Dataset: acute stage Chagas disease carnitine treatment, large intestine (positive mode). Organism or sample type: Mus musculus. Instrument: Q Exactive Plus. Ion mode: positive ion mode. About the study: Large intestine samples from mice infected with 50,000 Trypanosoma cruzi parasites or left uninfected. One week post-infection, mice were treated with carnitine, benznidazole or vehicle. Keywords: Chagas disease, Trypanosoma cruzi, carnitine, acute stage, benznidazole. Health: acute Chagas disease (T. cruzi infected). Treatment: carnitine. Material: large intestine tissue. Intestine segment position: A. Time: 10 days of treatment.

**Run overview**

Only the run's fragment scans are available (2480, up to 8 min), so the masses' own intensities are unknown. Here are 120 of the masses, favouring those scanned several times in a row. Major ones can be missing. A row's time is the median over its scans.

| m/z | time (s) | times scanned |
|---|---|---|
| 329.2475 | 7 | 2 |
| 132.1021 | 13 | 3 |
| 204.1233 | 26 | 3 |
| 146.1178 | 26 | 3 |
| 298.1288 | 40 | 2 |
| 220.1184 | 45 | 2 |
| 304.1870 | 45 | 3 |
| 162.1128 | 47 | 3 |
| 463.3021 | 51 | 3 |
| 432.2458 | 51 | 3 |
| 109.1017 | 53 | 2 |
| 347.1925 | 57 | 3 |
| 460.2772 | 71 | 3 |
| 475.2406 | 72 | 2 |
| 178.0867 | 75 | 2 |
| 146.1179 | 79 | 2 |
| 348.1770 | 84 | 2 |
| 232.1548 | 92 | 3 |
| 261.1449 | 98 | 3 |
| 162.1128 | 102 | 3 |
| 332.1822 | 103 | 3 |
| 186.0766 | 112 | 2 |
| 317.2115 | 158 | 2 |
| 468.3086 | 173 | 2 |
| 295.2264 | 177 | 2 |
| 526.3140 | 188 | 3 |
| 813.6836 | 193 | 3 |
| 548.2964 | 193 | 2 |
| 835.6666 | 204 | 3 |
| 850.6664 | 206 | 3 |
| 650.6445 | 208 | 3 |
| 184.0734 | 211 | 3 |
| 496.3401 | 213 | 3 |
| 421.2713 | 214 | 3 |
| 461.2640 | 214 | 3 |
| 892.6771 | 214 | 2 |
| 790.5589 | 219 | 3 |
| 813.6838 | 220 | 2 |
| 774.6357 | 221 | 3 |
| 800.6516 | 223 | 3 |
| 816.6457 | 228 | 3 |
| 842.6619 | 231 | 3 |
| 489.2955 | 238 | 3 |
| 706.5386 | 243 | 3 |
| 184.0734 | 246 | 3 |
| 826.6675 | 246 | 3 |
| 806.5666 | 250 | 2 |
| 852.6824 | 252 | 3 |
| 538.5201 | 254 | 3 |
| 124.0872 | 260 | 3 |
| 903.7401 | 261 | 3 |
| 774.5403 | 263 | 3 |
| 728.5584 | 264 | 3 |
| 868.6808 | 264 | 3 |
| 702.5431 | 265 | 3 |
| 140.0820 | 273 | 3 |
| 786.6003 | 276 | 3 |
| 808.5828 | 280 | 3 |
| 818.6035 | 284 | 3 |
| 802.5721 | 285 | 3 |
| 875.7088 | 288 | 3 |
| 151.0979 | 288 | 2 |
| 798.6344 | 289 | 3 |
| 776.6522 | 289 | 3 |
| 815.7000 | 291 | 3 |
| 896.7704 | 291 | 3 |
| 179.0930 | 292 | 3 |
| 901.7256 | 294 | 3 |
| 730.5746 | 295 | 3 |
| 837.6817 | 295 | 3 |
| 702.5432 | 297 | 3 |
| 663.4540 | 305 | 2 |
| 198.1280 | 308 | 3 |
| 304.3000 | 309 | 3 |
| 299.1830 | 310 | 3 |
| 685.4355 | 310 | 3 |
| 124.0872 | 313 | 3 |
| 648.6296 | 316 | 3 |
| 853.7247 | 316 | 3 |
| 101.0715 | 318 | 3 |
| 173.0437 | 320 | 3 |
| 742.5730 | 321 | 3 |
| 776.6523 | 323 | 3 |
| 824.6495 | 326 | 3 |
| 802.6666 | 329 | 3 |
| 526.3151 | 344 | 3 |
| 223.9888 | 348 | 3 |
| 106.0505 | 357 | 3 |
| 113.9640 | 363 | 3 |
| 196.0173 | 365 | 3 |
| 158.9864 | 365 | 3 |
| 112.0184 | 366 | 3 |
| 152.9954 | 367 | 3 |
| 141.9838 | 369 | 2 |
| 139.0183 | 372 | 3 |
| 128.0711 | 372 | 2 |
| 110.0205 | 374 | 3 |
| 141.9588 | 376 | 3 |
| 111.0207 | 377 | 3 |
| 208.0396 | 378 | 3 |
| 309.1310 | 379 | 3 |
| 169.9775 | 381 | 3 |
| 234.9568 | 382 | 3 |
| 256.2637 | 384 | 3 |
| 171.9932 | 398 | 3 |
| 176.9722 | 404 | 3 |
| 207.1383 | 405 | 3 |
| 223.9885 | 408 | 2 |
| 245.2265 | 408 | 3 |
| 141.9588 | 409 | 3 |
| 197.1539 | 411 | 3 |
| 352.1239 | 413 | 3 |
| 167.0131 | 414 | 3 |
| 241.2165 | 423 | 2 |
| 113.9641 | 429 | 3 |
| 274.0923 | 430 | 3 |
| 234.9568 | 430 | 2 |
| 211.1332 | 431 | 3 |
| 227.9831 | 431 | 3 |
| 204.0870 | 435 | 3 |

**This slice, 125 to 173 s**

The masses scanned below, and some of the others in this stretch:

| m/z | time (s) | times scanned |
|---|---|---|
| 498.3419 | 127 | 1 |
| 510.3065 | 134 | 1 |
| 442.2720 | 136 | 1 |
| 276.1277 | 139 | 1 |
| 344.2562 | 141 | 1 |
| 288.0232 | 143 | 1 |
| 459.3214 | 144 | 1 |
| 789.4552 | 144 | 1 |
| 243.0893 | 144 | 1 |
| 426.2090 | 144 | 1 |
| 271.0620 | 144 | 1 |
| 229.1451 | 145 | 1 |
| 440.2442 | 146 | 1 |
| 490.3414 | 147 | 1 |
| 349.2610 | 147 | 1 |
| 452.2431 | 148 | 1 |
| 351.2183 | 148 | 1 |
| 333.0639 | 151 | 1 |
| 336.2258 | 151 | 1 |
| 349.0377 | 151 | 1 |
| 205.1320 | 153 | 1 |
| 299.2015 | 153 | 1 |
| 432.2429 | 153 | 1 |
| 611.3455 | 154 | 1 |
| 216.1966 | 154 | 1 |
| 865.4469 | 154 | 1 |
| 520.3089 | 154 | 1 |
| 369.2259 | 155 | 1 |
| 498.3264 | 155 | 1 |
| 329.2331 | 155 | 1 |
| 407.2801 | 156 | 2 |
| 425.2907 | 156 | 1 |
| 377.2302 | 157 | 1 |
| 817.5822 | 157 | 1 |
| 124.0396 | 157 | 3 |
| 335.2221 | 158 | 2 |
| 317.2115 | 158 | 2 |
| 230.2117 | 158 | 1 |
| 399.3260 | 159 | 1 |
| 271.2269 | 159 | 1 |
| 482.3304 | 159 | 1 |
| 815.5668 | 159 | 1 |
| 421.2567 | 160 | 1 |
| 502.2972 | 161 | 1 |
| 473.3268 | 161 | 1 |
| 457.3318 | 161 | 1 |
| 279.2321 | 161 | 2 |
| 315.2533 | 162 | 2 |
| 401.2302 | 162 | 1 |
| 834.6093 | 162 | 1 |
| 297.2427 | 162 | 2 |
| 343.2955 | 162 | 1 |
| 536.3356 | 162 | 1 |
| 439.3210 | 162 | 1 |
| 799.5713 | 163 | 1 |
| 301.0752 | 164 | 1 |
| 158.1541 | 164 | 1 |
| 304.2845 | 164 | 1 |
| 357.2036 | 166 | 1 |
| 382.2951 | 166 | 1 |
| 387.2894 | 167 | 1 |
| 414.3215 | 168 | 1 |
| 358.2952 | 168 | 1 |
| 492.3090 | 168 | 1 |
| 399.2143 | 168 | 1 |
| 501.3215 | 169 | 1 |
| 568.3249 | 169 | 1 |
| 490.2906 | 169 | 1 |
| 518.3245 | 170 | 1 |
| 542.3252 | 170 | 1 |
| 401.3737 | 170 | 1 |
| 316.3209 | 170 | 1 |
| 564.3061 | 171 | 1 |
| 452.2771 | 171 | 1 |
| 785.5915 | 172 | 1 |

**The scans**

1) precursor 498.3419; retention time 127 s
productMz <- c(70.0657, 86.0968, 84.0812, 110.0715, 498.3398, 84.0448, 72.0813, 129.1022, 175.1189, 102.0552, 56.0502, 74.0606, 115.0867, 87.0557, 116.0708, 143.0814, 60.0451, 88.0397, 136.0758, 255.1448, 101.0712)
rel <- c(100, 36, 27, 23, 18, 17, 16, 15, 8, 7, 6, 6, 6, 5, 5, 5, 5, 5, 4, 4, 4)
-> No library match. No confident formula. By mass alone: 143.0814 C6H11N2O2+, 116.0708 C5H10NO2+, 115.0867 C5H11N2O+, 110.0715 C5H8N3+, 102.0552 C4H8NO2+, 87.0557 C3H7N2O+, 86.0968 C5H12N+, 84.0812 C5H10N+, 84.0448 C4H6NO+, 74.0606 C3H8NO+, 72.0813 C4H10N+, 70.0657 C4H8N+, 60.0451 C2H6NO+, 56.0502 C3H6N+. Possible markers: 110.0715 (histidine immonium), 86.0968 (leucine or isoleucine immonium), 84.0812 (lysine or pipecolate immonium).

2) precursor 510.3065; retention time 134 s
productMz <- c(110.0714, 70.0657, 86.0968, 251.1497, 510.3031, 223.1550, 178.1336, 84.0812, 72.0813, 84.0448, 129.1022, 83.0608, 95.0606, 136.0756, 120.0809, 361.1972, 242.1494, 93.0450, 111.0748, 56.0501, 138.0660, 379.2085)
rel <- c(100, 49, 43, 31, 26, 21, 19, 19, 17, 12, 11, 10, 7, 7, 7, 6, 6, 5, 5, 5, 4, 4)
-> C23H40N7O6+; most likely C23H39N7O6 as [M+H]+. No structure assigned.
Fragment ions:
m/z 510.3031 C23H40N7O6+ precursor
m/z 379.2085 C17H27N6O4+
m/z 178.1336 C10H16N3+
m/z 138.0660 C6H8N3O+
m/z 136.0756 C8H10NO+
m/z 129.1022 C6H13N2O+
m/z 120.0809 C8H10N+
m/z 110.0714 C5H8N3+
m/z 95.0606 C5H7N2+
m/z 93.0450 C5H5N2+
m/z 86.0968 C5H12N+
m/z 84.0812 C5H10N+
m/z 84.0448 C4H6NO+
m/z 83.0608 C4H7N2+
m/z 72.0813 C4H10N+
m/z 70.0657 C4H8N+
m/z 56.0501 C3H6N+

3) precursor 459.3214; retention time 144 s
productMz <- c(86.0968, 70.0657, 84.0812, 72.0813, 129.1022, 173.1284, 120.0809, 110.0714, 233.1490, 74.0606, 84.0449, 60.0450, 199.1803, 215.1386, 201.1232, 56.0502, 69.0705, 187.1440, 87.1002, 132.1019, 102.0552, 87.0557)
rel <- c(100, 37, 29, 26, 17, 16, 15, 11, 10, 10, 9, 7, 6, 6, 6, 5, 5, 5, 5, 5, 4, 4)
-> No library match. Ranked ion formulas (unconfirmed): C27H43N2O4+ 0.88. If right, neutral C27H42N2O4, [M+H]+. Assuming C27H43N2O4+: assigned ions: 233.1490 C10H21N2O4+, 215.1386 C10H19N2O3+, 201.1232 C9H17N2O3+, 199.1803 C11H23N2O+, 187.1440 C9H19N2O2+, 173.1284 C8H17N2O2+, 132.1019 C6H14NO2+, 129.1022 C6H13N2O+, 120.0809 C8H10N+, 102.0552 C4H8NO2+, 87.0557 C3H7N2O+, 86.0968 C5H12N+, 84.0812 C5H10N+, 84.0449 C4H6NO+, 74.0606 C3H8NO+, 72.0813 C4H10N+, 70.0657 C4H8N+, 69.0705 C5H9+, 60.0450 C2H6NO+, 56.0502 C3H6N+.

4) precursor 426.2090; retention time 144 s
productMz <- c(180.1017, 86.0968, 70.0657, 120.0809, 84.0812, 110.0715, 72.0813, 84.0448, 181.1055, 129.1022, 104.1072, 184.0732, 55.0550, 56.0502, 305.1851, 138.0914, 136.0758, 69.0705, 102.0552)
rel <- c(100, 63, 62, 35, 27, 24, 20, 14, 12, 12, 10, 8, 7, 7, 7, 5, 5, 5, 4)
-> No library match. Ranked ion formulas (unconfirmed): C16H32N3O10+ 0.15. By mass alone: 120.0809 C8H10N+, 110.0715 C5H8N3+, 104.1072 C5H14NO+, 86.0968 C5H12N+, 84.0812 C5H10N+, 84.0448 C4H6NO+, 72.0813 C4H10N+, 70.0657 C4H8N+, 56.0502 C3H6N+, 55.0550 C4H7+. Possible markers: 120.0809 (phenylalanine immonium), 110.0715 (histidine immonium), 84.0812 (lysine or pipecolate immonium).

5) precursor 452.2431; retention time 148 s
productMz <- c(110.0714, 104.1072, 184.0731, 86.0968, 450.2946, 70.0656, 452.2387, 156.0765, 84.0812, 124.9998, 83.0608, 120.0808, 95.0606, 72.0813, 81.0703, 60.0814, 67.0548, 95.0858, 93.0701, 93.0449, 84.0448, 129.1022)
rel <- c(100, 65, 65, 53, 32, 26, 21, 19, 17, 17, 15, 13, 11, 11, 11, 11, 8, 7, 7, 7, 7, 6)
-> Tentative composition C20H39NO8P+. This scan alone may not settle the call.
Fragment ions:
m/z 452.2387 C20H39NO8P+ precursor
m/z 184.0731 C5H15NO4P+
m/z 124.9998 C2H6O4P+
m/z 120.0808 C8H10N+
m/z 104.1072 C5H14NO+
m/z 95.0858 C7H11+
m/z 93.0701 C7H9+
m/z 86.0968 C5H12N+
m/z 84.0812 C5H10N+
m/z 84.0448 C4H6NO+
m/z 81.0703 C6H9+
m/z 72.0813 C4H10N+
m/z 70.0656 C4H8N+
m/z 67.0548 C5H7+
m/z 60.0814 C3H10N+

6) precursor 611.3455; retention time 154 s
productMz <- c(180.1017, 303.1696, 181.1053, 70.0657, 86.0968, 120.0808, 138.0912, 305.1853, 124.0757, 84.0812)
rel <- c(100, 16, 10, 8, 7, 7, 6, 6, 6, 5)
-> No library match. No confident formula. By mass alone: 120.0808 C8H10N+, 86.0968 C5H12N+, 84.0812 C5H10N+, 70.0657 C4H8N+.

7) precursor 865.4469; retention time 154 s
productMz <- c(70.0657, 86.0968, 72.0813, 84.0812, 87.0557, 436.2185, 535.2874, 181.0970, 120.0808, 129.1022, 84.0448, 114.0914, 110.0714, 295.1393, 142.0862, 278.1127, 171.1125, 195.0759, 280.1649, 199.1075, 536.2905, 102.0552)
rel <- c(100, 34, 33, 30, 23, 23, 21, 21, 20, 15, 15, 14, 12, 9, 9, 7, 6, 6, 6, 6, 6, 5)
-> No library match. No confident formula. By mass alone: 120.0808 C8H10N+, 110.0714 C5H8N3+, 102.0552 C4H8NO2+, 87.0557 C3H7N2O+, 86.0968 C5H12N+, 84.0812 C5H10N+, 84.0448 C4H6NO+, 72.0813 C4H10N+, 70.0657 C4H8N+. Possible markers: 120.0808 (phenylalanine immonium), 86.0968 (leucine or isoleucine immonium), 84.0812 (lysine or pipecolate immonium).

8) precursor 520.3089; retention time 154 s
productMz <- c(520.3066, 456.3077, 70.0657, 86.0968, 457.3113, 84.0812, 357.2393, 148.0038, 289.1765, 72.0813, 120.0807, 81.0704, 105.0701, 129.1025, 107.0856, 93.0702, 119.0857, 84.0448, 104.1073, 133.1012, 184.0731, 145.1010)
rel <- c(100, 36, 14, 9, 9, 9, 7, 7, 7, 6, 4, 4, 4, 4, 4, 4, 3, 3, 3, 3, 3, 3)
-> Tentative composition C27H47NNaO5S+. This scan alone may not settle the call.
Fragment ions:
m/z 520.3066 C27H47NNaO5S+ precursor
m/z 456.3077 C26H43NNaO4+ (CH4OS lost)
m/z 357.2393 C21H34NaO3+
m/z 145.1010 C11H13+
m/z 133.1012 C10H13+
m/z 120.0807 C8H10N+
m/z 119.0857 C9H11+
m/z 107.0856 C8H11+
m/z 105.0701 C8H9+
m/z 104.1073 C5H14NO+
m/z 93.0702 C7H9+
m/z 86.0968 C5H12N+
m/z 84.0812 C5H10N+
m/z 84.0448 C4H6NO+
m/z 81.0704 C6H9+
m/z 72.0813 C4H10N+
m/z 70.0657 C4H8N+

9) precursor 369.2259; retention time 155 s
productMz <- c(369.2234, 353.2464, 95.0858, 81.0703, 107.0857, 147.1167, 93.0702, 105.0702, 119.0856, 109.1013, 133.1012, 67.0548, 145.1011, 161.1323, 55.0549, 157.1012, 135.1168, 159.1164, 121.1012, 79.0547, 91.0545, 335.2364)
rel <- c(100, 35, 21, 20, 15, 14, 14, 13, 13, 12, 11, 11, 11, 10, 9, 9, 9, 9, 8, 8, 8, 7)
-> Tentative composition C18H34NaO6+. This scan alone may not settle the call.
Fragment ions:
m/z 369.2234 C18H34NaO6+ precursor
m/z 161.1323 C12H17+
m/z 159.1164 C12H15+
m/z 157.1012 C12H13+
m/z 147.1167 C11H15+
m/z 145.1011 C11H13+
m/z 135.1168 C10H15+
m/z 133.1012 C10H13+
m/z 121.1012 C9H13+
m/z 119.0856 C9H11+
m/z 109.1013 C8H13+
m/z 107.0857 C8H11+
m/z 105.0702 C8H9+
m/z 95.0858 C7H11+
m/z 93.0702 C7H9+
m/z 91.0545 C7H7+
m/z 81.0703 C6H9+
m/z 79.0547 C6H7+
m/z 67.0548 C5H7+
m/z 55.0549 C4H7+

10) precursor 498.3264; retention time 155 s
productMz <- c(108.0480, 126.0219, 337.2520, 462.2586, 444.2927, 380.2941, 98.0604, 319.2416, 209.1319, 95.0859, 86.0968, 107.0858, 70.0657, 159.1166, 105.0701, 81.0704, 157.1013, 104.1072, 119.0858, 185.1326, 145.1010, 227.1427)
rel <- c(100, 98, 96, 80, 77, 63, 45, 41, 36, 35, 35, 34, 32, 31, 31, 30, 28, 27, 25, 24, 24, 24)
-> [M+H]+ of C27H47NO5S, probably CC(CCC(=O)NCCS(C)=O)C1CCC2C3C(O)CC4CC(O)CCC4(C)C3CC(O)C12C. Likely class: Steroids and steroid derivatives.
Fragment ions:
m/z 444.2927 C27H42NO2S+ (3 H2O lost)
m/z 380.2941 C26H38NO+
m/z 337.2520 C24H33O+
m/z 319.2416 C24H31+
m/z 227.1427 C16H19O+
m/z 209.1319 C16H17+
m/z 185.1326 C14H17+
m/z 159.1166 C12H15+
m/z 157.1013 C12H13+
m/z 145.1010 C11H13+
m/z 126.0219 C2H8NO3S+
m/z 119.0858 C9H11+
m/z 108.0480 C3H10NOS+
m/z 107.0858 C8H11+
m/z 105.0701 C8H9+
m/z 104.1072 C5H14NO+
m/z 98.0604 C5H8NO+
m/z 95.0859 C7H11+
m/z 86.0968 C5H12N+
m/z 81.0704 C6H9+
m/z 70.0657 C4H8N+
Possible structures for C27H47NO5S [M+H]+ (probability):
70% CC(CCC(=O)NCCS(C)=O)C1CCC2C3C(O)CC4CC(O)CCC4(C)C3CC(O)C12C
30% not listed

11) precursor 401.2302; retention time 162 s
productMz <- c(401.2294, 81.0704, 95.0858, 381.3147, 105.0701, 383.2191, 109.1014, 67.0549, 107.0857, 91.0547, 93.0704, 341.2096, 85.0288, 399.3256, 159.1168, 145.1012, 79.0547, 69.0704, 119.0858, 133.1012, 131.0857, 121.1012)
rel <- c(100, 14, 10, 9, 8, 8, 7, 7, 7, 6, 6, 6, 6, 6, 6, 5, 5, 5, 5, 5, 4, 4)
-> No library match. No confident formula. Mass differences fit H2O to 383.2191, C2H4O2 to 341.2096. By mass alone: 159.1168 C12H15+, 145.1012 C11H13+, 133.1012 C10H13+, 131.0857 C10H11+, 121.1012 C9H13+, 119.0858 C9H11+, 109.1014 C8H13+, 107.0857 C8H11+, 105.0701 C8H9+, 95.0858 C7H11+, 93.0704 C7H9+, 91.0547 C7H7+, 85.0288 C4H5O2+, 81.0704 C6H9+, 79.0547 C6H7+, 69.0704 C5H9+, 67.0549 C5H7+. Possible markers: 91.0547 (benzyl or tropylium).

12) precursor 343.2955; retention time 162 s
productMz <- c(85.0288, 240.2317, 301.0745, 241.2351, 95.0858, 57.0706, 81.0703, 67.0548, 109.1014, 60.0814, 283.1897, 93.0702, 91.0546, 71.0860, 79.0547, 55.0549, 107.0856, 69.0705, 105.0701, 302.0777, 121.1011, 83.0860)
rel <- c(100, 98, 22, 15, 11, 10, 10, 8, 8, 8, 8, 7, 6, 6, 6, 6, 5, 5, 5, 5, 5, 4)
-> The ion is C19H39N2O3+. This scan alone may not settle the call.
Fragment ions:
m/z 240.2317 C15H30NO+
m/z 121.1011 C9H13+
m/z 109.1014 C8H13+
m/z 107.0856 C8H11+
m/z 105.0701 C8H9+
m/z 95.0858 C7H11+
m/z 93.0702 C7H9+
m/z 91.0546 C7H7+
m/z 85.0288 C4H5O2+
m/z 83.0860 C6H11+
m/z 81.0703 C6H9+
m/z 79.0547 C6H7+
m/z 71.0860 C5H11+
m/z 69.0705 C5H9+
m/z 67.0548 C5H7+
m/z 60.0814 C3H10N+
m/z 57.0706 C4H9+
m/z 55.0549 C4H7+

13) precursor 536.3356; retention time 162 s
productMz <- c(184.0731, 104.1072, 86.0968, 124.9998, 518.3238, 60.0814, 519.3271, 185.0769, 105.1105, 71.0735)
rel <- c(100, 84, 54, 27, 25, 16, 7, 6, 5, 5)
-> C26H51NO8P+; most likely C26H50NO8P as [M+H]+. No structure assigned.
Fragment ions:
m/z 518.3238 C26H49NO7P+ (H2O lost)
m/z 184.0731 C5H15NO4P+
m/z 124.9998 C2H6O4P+
m/z 104.1072 C5H14NO+
m/z 86.0968 C5H12N+
m/z 60.0814 C3H10N+

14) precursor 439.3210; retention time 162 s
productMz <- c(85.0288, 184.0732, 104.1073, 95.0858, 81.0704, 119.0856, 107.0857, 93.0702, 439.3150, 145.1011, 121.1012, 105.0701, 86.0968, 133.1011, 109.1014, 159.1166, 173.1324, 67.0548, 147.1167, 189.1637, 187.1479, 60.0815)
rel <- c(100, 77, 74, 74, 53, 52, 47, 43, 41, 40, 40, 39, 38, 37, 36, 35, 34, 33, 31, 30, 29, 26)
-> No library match. No confident formula. By mass alone: 173.1324 C13H17+, 159.1166 C12H15+, 147.1167 C11H15+, 145.1011 C11H13+, 133.1011 C10H13+, 121.1012 C9H13+, 119.0856 C9H11+, 109.1014 C8H13+, 107.0857 C8H11+, 105.0701 C8H9+, 104.1073 C5H14NO+, 95.0858 C7H11+, 93.0702 C7H9+, 86.0968 C5H12N+, 85.0288 C4H5O2+, 81.0704 C6H9+, 67.0548 C5H7+, 60.0815 C3H10N+. Possible markers: 104.1073 (choline), 85.0288 (the acylcarnitine marker).

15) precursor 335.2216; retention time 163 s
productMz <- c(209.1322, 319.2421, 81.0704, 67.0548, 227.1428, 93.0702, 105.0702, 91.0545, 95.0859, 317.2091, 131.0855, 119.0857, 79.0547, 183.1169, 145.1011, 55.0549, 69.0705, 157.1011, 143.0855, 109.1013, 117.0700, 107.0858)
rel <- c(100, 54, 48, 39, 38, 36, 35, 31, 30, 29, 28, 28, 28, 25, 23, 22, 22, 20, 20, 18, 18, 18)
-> Tentative composition C20H31O4+.
Fragment ions:
m/z 183.1169 C14H15+
m/z 157.1011 C12H13+
m/z 145.1011 C11H13+
m/z 143.0855 C11H11+
m/z 131.0855 C10H11+
m/z 119.0857 C9H11+
m/z 117.0700 C9H9+
m/z 109.1013 C8H13+
m/z 107.0858 C8H11+
m/z 105.0702 C8H9+
m/z 95.0859 C7H11+
m/z 93.0702 C7H9+
m/z 91.0545 C7H7+
m/z 81.0704 C6H9+
m/z 79.0547 C6H7+
m/z 69.0705 C5H9+
m/z 67.0548 C5H7+
m/z 55.0549 C4H7+

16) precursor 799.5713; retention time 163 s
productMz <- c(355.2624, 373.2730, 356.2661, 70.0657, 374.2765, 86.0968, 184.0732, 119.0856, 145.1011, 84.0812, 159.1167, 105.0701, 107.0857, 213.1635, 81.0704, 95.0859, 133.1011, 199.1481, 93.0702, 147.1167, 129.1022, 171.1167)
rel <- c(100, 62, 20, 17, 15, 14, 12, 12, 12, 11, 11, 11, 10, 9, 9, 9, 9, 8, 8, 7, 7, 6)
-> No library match. No confident formula. By mass alone: 171.1167 C13H15+, 159.1167 C12H15+, 147.1167 C11H15+, 145.1011 C11H13+, 133.1011 C10H13+, 119.0856 C9H11+, 107.0857 C8H11+, 105.0701 C8H9+, 95.0859 C7H11+, 93.0702 C7H9+, 86.0968 C5H12N+, 84.0812 C5H10N+, 81.0704 C6H9+, 70.0657 C4H8N+. Possible markers: 70.0657 (proline immonium).

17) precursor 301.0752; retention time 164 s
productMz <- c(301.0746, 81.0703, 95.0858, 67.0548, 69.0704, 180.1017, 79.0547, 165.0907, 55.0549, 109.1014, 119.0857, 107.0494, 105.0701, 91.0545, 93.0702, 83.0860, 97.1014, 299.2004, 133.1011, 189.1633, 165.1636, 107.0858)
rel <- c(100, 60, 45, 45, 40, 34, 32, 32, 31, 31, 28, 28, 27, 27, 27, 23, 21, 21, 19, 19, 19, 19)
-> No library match. Ranked ion formulas (unconfirmed): C14H13N4O2S+ 0.50. By mass alone: 133.1011 C10H13+, 119.0857 C9H11+, 109.1014 C8H13+, 107.0858 C8H11+, 107.0494 C7H7O+, 105.0701 C8H9+, 97.1014 C7H13+, 95.0858 C7H11+, 93.0702 C7H9+, 91.0545 C7H7+, 83.0860 C6H11+, 81.0703 C6H9+, 79.0547 C6H7+, 69.0704 C5H9+, 67.0548 C5H7+, 55.0549 C4H7+. Possible markers: 91.0545 (benzyl or tropylium).

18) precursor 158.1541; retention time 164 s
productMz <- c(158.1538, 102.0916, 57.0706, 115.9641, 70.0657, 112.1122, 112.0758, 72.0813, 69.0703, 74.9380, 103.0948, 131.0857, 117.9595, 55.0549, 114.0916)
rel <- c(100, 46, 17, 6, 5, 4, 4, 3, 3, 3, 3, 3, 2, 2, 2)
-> C9H20NO+; most likely C9H19NO as [M+H]+. No structure assigned.
Fragment ions:
m/z 158.1538 C9H20NO+ precursor
m/z 114.0916 C6H12NO+ (C3H8 lost)
m/z 112.1122 C7H14N+ (C2H6O lost)
m/z 102.0916 C5H12NO+ (C4H8 lost)
m/z 72.0813 C4H10N+ (C5H10O lost)
m/z 70.0657 C4H8N+ (C5H12O lost)
m/z 69.0703 C5H9+ (C4H11NO lost)
m/z 57.0706 C4H9+
m/z 55.0549 C4H7+

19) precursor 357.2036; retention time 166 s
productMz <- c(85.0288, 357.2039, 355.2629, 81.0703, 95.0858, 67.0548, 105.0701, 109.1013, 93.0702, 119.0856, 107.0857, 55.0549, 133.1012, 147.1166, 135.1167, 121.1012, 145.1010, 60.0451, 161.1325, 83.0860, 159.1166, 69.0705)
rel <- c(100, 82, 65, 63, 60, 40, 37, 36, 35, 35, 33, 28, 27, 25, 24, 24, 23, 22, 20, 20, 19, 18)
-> Tentative composition C20H30NaO4+.
Fragment ions:
m/z 357.2039 C20H30NaO4+ precursor
m/z 161.1325 C12H17+
m/z 159.1166 C12H15+
m/z 147.1166 C11H15+
m/z 145.1010 C11H13+
m/z 135.1167 C10H15+
m/z 133.1012 C10H13+
m/z 121.1012 C9H13+
m/z 119.0856 C9H11+
m/z 109.1013 C8H13+
m/z 107.0857 C8H11+
m/z 105.0701 C8H9+
m/z 95.0858 C7H11+
m/z 93.0702 C7H9+
m/z 85.0288 C4H5O2+
m/z 83.0860 C6H11+
m/z 81.0703 C6H9+
m/z 69.0705 C5H9+
m/z 67.0548 C5H7+
m/z 55.0549 C4H7+

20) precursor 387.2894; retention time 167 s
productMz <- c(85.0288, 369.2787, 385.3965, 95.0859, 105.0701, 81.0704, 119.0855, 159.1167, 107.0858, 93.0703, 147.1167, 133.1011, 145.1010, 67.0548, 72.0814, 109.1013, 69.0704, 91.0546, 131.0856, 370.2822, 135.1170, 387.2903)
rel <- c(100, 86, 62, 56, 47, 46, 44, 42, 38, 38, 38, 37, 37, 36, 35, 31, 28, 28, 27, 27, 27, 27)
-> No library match. No confident formula. Mass differences fit H2O to 369.2787. By mass alone: 159.1167 C12H15+, 147.1167 C11H15+, 145.1010 C11H13+, 135.1170 C10H15+, 133.1011 C10H13+, 131.0856 C10H11+, 119.0855 C9H11+, 109.1013 C8H13+, 107.0858 C8H11+, 105.0701 C8H9+, 95.0859 C7H11+, 93.0703 C7H9+, 91.0546 C7H7+, 85.0288 C4H5O2+, 81.0704 C6H9+, 72.0814 C4H10N+, 69.0704 C5H9+, 67.0548 C5H7+. Possible markers: 91.0546 (benzyl or tropylium).

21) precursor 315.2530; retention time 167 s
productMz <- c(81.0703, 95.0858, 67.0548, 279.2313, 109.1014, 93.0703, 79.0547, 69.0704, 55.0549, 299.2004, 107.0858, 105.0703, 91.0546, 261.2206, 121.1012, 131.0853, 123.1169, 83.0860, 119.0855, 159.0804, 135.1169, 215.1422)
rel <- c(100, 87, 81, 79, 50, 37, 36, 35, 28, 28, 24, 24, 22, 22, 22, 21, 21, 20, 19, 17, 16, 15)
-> Tentatively the lipid FA 18:1;O2 (C18H34O4, [M+H]+).
Fragment ions:
m/z 279.2313 C18H31O2+ (2 H2O lost)
m/z 261.2206 C18H29O+ (3 H2O lost)
m/z 135.1169 C10H15+
m/z 131.0853 C10H11+
m/z 123.1169 C9H15+
m/z 121.1012 C9H13+
m/z 119.0855 C9H11+
m/z 109.1014 C8H13+
m/z 107.0858 C8H11+
m/z 105.0703 C8H9+
m/z 95.0858 C7H11+
m/z 93.0703 C7H9+
m/z 91.0546 C7H7+
m/z 83.0860 C6H11+
m/z 81.0703 C6H9+
m/z 79.0547 C6H7+
m/z 69.0704 C5H9+
m/z 67.0548 C5H7+
m/z 55.0549 C4H7+

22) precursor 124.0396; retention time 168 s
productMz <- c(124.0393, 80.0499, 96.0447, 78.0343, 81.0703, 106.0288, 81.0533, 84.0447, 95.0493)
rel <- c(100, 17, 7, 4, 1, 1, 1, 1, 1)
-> [M+H]+ of C6H5NO2, probably nicotinic acid, O=C(O)c1cccnc1. Likely class: Pyridines and derivatives.
Fragment ions:
m/z 124.0393 C6H6NO2+ precursor
m/z 106.0288 C6H4NO+ (H2O lost)
m/z 96.0447 C5H6NO+ (CO lost)
m/z 80.0499 C5H6N+ (CO2 lost)
m/z 78.0343 C5H4N+ (CH2O2 lost)
Possible structures for C6H5NO2 [M+H]+ (probability):
73% nicotinic acid, O=C(O)c1cccnc1
7% Isonicotinic acid, O=C(O)c1ccncc1
3% 1,4-dihydrofuro[3,4-b]pyrrol-6-one, O=C1OCc2cc[nH]c21
17% not listed

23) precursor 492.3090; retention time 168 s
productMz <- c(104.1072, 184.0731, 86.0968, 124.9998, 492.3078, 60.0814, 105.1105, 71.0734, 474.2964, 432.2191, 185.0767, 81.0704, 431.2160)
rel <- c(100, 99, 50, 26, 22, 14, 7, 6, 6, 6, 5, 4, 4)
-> Tentatively the lipid LPC 16:2 (C24H46NO7P, [M+H]+).
Fragment ions:
m/z 492.3078 C24H47NO7P+ precursor
m/z 184.0731 C5H15NO4P+
m/z 124.9998 C2H6O4P+
m/z 104.1072 C5H14NO+
m/z 86.0968 C5H12N+
m/z 81.0704 C6H9+
m/z 60.0814 C3H10N+

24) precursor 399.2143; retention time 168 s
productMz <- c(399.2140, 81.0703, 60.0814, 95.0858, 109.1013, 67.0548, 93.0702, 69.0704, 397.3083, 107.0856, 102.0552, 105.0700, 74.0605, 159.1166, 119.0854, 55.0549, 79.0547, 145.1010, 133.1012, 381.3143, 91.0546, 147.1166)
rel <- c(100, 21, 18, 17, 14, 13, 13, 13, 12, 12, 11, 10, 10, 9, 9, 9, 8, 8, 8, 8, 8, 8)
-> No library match. No confident formula. By mass alone: 159.1166 C12H15+, 147.1166 C11H15+, 145.1010 C11H13+, 133.1012 C10H13+, 119.0854 C9H11+, 109.1013 C8H13+, 107.0856 C8H11+, 105.0700 C8H9+, 102.0552 C4H8NO2+, 95.0858 C7H11+, 93.0702 C7H9+, 91.0546 C7H7+, 81.0703 C6H9+, 79.0547 C6H7+, 74.0605 C3H8NO+, 69.0704 C5H9+, 67.0548 C5H7+, 60.0814 C3H10N+, 55.0549 C4H7+. Possible markers: 91.0546 (benzyl or tropylium).

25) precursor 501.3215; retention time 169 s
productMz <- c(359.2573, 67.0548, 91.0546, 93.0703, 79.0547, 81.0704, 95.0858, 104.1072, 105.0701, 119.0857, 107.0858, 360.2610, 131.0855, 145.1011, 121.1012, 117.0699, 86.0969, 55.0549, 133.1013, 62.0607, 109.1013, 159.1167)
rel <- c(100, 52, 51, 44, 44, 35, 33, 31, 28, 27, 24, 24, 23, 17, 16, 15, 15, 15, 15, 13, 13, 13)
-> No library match. No confident formula. By mass alone: 159.1167 C12H15+, 145.1011 C11H13+, 133.1013 C10H13+, 131.0855 C10H11+, 121.1012 C9H13+, 119.0857 C9H11+, 117.0699 C9H9+, 109.1013 C8H13+, 107.0858 C8H11+, 105.0701 C8H9+, 104.1072 C5H14NO+, 95.0858 C7H11+, 93.0703 C7H9+, 91.0546 C7H7+, 86.0969 C5H12N+, 81.0704 C6H9+, 79.0547 C6H7+, 67.0548 C5H7+, 62.0607 C2H8NO+, 55.0549 C4H7+. Possible markers: 104.1072 (choline), 91.0546 (benzyl or tropylium).

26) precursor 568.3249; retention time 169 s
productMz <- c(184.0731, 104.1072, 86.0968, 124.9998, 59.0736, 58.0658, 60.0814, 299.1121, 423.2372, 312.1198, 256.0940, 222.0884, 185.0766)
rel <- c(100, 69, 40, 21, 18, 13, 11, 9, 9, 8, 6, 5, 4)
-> Tentatively the lipid PC 18:1;O2 (C26H50NO10P, [M+H]+).
Fragment ions:
m/z 423.2372 C23H35O7+
m/z 299.1121 C14H19O7+
m/z 256.0940 C8H19NO6P+
m/z 222.0884 C8H17NO4P+
m/z 184.0731 C5H15NO4P+
m/z 124.9998 C2H6O4P+
m/z 104.1072 C5H14NO+
m/z 86.0968 C5H12N+
m/z 60.0814 C3H10N+
m/z 58.0658 C3H8N+

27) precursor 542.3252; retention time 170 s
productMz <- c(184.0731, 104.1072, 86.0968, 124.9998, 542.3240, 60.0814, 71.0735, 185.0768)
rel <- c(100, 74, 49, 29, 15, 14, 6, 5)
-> LPC 20:5, C28H48NO7P, [M+H]+; lysophosphatidylcholine by its class-specific fragments.
Fragment ions:
m/z 542.3240 C28H49NO7P+ precursor
m/z 184.0731 C5H15NO4P+
m/z 124.9998 C2H6O4P+
m/z 104.1072 C5H14NO+
m/z 86.0968 C5H12N+
m/z 60.0814 C3H10N+

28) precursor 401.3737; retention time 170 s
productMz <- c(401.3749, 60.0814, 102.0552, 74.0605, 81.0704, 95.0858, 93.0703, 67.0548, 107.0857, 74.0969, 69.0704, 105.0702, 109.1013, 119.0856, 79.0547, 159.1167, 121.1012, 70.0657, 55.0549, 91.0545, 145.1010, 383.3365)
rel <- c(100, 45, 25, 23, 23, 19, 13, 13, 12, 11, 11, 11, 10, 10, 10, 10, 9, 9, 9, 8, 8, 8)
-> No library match. Ranked ion formulas (unconfirmed): C23H49N2O3+ 0.67. If right, neutral C23H48N2O3, [M+H]+. Assuming C23H49N2O3+: fragment formulas: 159.1167 C12H15+, 145.1010 C11H13+, 121.1012 C9H13+, 119.0856 C9H11+, 109.1013 C8H13+, 107.0857 C8H11+, 105.0702 C8H9+, 102.0552 C4H8NO2+, 95.0858 C7H11+, 93.0703 C7H9+, 91.0545 C7H7+, 81.0704 C6H9+, 79.0547 C6H7+, 74.0969 C4H12N+, 74.0605 C3H8NO+, 70.0657 C4H8N+, 69.0704 C5H9+, 67.0548 C5H7+, 60.0814 C3H10N+, 55.0549 C4H7+.

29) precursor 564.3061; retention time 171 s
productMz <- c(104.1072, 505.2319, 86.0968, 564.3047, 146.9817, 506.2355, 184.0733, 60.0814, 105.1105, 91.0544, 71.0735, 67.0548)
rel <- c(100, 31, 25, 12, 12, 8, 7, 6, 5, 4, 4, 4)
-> Appears at about the same time as scan 27, and the two masses fit one molecule, C28H48NO7P, as [M+H]+ there and [M+Na]+ here. Tentatively the lipid LPC 20:5 (C28H48NO7P, [M+Na]+).
Fragment ions:
m/z 564.3047 C28H48NNaO7P+ precursor
m/z 505.2319 C25H39NaO7P+ (C3H9N lost)
m/z 146.9817 C2H5NaO4P+
m/z 104.1072 C5H14NO+
m/z 91.0544 C7H7+
m/z 86.0968 C5H12N+
m/z 67.0548 C5H7+
m/z 60.0814 C3H10N+

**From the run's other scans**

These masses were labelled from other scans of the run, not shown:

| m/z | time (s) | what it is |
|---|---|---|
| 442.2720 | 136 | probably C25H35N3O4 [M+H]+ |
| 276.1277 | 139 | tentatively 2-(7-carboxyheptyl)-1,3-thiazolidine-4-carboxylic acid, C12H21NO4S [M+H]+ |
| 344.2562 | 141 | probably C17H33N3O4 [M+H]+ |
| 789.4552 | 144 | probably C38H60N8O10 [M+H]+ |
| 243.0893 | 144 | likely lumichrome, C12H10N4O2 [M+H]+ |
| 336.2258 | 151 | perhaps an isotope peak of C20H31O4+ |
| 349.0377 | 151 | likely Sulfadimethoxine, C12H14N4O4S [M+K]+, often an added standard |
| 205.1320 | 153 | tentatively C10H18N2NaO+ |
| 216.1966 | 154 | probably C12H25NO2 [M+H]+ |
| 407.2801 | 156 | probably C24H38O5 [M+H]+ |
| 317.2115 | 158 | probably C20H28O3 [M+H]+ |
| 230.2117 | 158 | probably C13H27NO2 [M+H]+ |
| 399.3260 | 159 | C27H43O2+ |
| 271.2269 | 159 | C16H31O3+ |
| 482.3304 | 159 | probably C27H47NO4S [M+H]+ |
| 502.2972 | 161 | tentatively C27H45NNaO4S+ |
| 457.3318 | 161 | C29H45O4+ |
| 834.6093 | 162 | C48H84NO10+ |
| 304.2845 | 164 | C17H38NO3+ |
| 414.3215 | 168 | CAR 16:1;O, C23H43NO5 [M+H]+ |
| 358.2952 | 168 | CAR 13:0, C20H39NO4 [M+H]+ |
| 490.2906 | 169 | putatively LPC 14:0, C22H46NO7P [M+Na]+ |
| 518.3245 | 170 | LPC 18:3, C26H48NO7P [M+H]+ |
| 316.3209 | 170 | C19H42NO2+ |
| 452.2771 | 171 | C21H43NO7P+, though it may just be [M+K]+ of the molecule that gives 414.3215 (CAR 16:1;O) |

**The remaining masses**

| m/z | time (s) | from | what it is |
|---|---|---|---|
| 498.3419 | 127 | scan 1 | unlabelled |
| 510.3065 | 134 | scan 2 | probably C23H39N7O6 [M+H]+ |
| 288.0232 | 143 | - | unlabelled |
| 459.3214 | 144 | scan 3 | unlabelled |
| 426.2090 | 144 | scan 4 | unlabelled |
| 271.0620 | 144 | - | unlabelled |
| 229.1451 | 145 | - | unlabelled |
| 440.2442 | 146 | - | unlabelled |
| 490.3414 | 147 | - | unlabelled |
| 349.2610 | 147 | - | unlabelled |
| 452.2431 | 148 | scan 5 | tentatively C20H39NO8P+ |
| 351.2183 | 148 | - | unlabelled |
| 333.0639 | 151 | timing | probably [M+Na]+ of the molecule that gives 349.0377 (likely Sulfadimethoxine), often an added standard |
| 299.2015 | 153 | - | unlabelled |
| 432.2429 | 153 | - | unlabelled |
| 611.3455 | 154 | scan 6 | unlabelled |
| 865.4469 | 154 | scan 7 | unlabelled |
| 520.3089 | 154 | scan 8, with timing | probably [M+Na]+ of the molecule that gives 498.3264 (C27H47NO5S) |
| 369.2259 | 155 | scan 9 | tentatively C18H34NaO6+ |
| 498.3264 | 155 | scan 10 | likely CC(CCC(=O)NCCS(C)=O)C1CCC2C3C(O)CC4CC(O)CCC4(C)C3CC(O)C12C, C27H47NO5S [M+H]+ |
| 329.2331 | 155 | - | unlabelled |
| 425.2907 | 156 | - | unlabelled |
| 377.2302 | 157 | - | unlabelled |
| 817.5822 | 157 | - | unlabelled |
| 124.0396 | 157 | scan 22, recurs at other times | likely nicotinic acid, C6H5NO2 [M+H]+ (perhaps background, or a peak's tail) |
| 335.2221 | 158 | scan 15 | tentatively C20H31O4+ |
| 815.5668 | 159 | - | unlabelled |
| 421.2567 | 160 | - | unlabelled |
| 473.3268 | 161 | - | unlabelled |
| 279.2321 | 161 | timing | probably [M+H-2H2O]+ of the molecule that gives 315.2533 (tentatively FA 18:1;O2) |
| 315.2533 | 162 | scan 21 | tentatively FA 18:1;O2, C18H34O4 [M+H]+ |
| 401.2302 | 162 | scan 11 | unlabelled |
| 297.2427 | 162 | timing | probably [M+H-H2O]+ of the molecule that gives 315.2533 (tentatively FA 18:1;O2) |
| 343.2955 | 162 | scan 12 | probably C19H39N2O3+ |
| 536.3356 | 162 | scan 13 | probably C26H50NO8P [M+H]+ |
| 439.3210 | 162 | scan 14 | unlabelled |
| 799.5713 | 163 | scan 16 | unlabelled |
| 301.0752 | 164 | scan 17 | unlabelled |
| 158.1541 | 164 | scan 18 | probably C9H19NO [M+H]+ |
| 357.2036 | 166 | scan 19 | tentatively C20H30NaO4+ |
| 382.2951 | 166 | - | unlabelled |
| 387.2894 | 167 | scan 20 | unlabelled |
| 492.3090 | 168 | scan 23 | tentatively LPC 16:2, C24H46NO7P [M+H]+ |
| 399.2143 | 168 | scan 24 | unlabelled |
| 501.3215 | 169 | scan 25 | unlabelled |
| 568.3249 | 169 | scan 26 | tentatively PC 18:1;O2, C26H50NO10P [M+H]+ |
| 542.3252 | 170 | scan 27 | LPC 20:5, C28H48NO7P [M+H]+ |
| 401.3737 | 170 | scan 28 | unlabelled |
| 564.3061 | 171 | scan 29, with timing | probably [M+Na]+ of the molecule that gives 542.3252 (LPC 20:5) |
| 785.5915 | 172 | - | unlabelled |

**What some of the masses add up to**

- At 151 s, 2 masses probably come from one molecule, likely Sulfadimethoxine (C12H14N4O4S), often an added standard: 349.0377 [M+K]+ and 333.0639 [M+Na]+.
- At 155 s, 2 masses probably come from one molecule, likely CC(CCC(=O)NCCS(C)=O)C1CCC2C3C(O)CC4CC(O)CCC4(C)C3CC(O)C12C (C27H47NO5S): 498.3264 [M+H]+ and 520.3089 [M+Na]+.
- At 162 s, 3 masses probably come from one molecule, tentatively FA 18:1;O2 (C18H34O4): 315.2533 [M+H]+, 297.2427 [M+H-H2O]+ and 279.2321 [M+H-2H2O]+.
- At 170 s, 2 masses probably come from one molecule, LPC 20:5 (C28H48NO7P): 542.3252 [M+H]+ and 564.3061 [M+Na]+.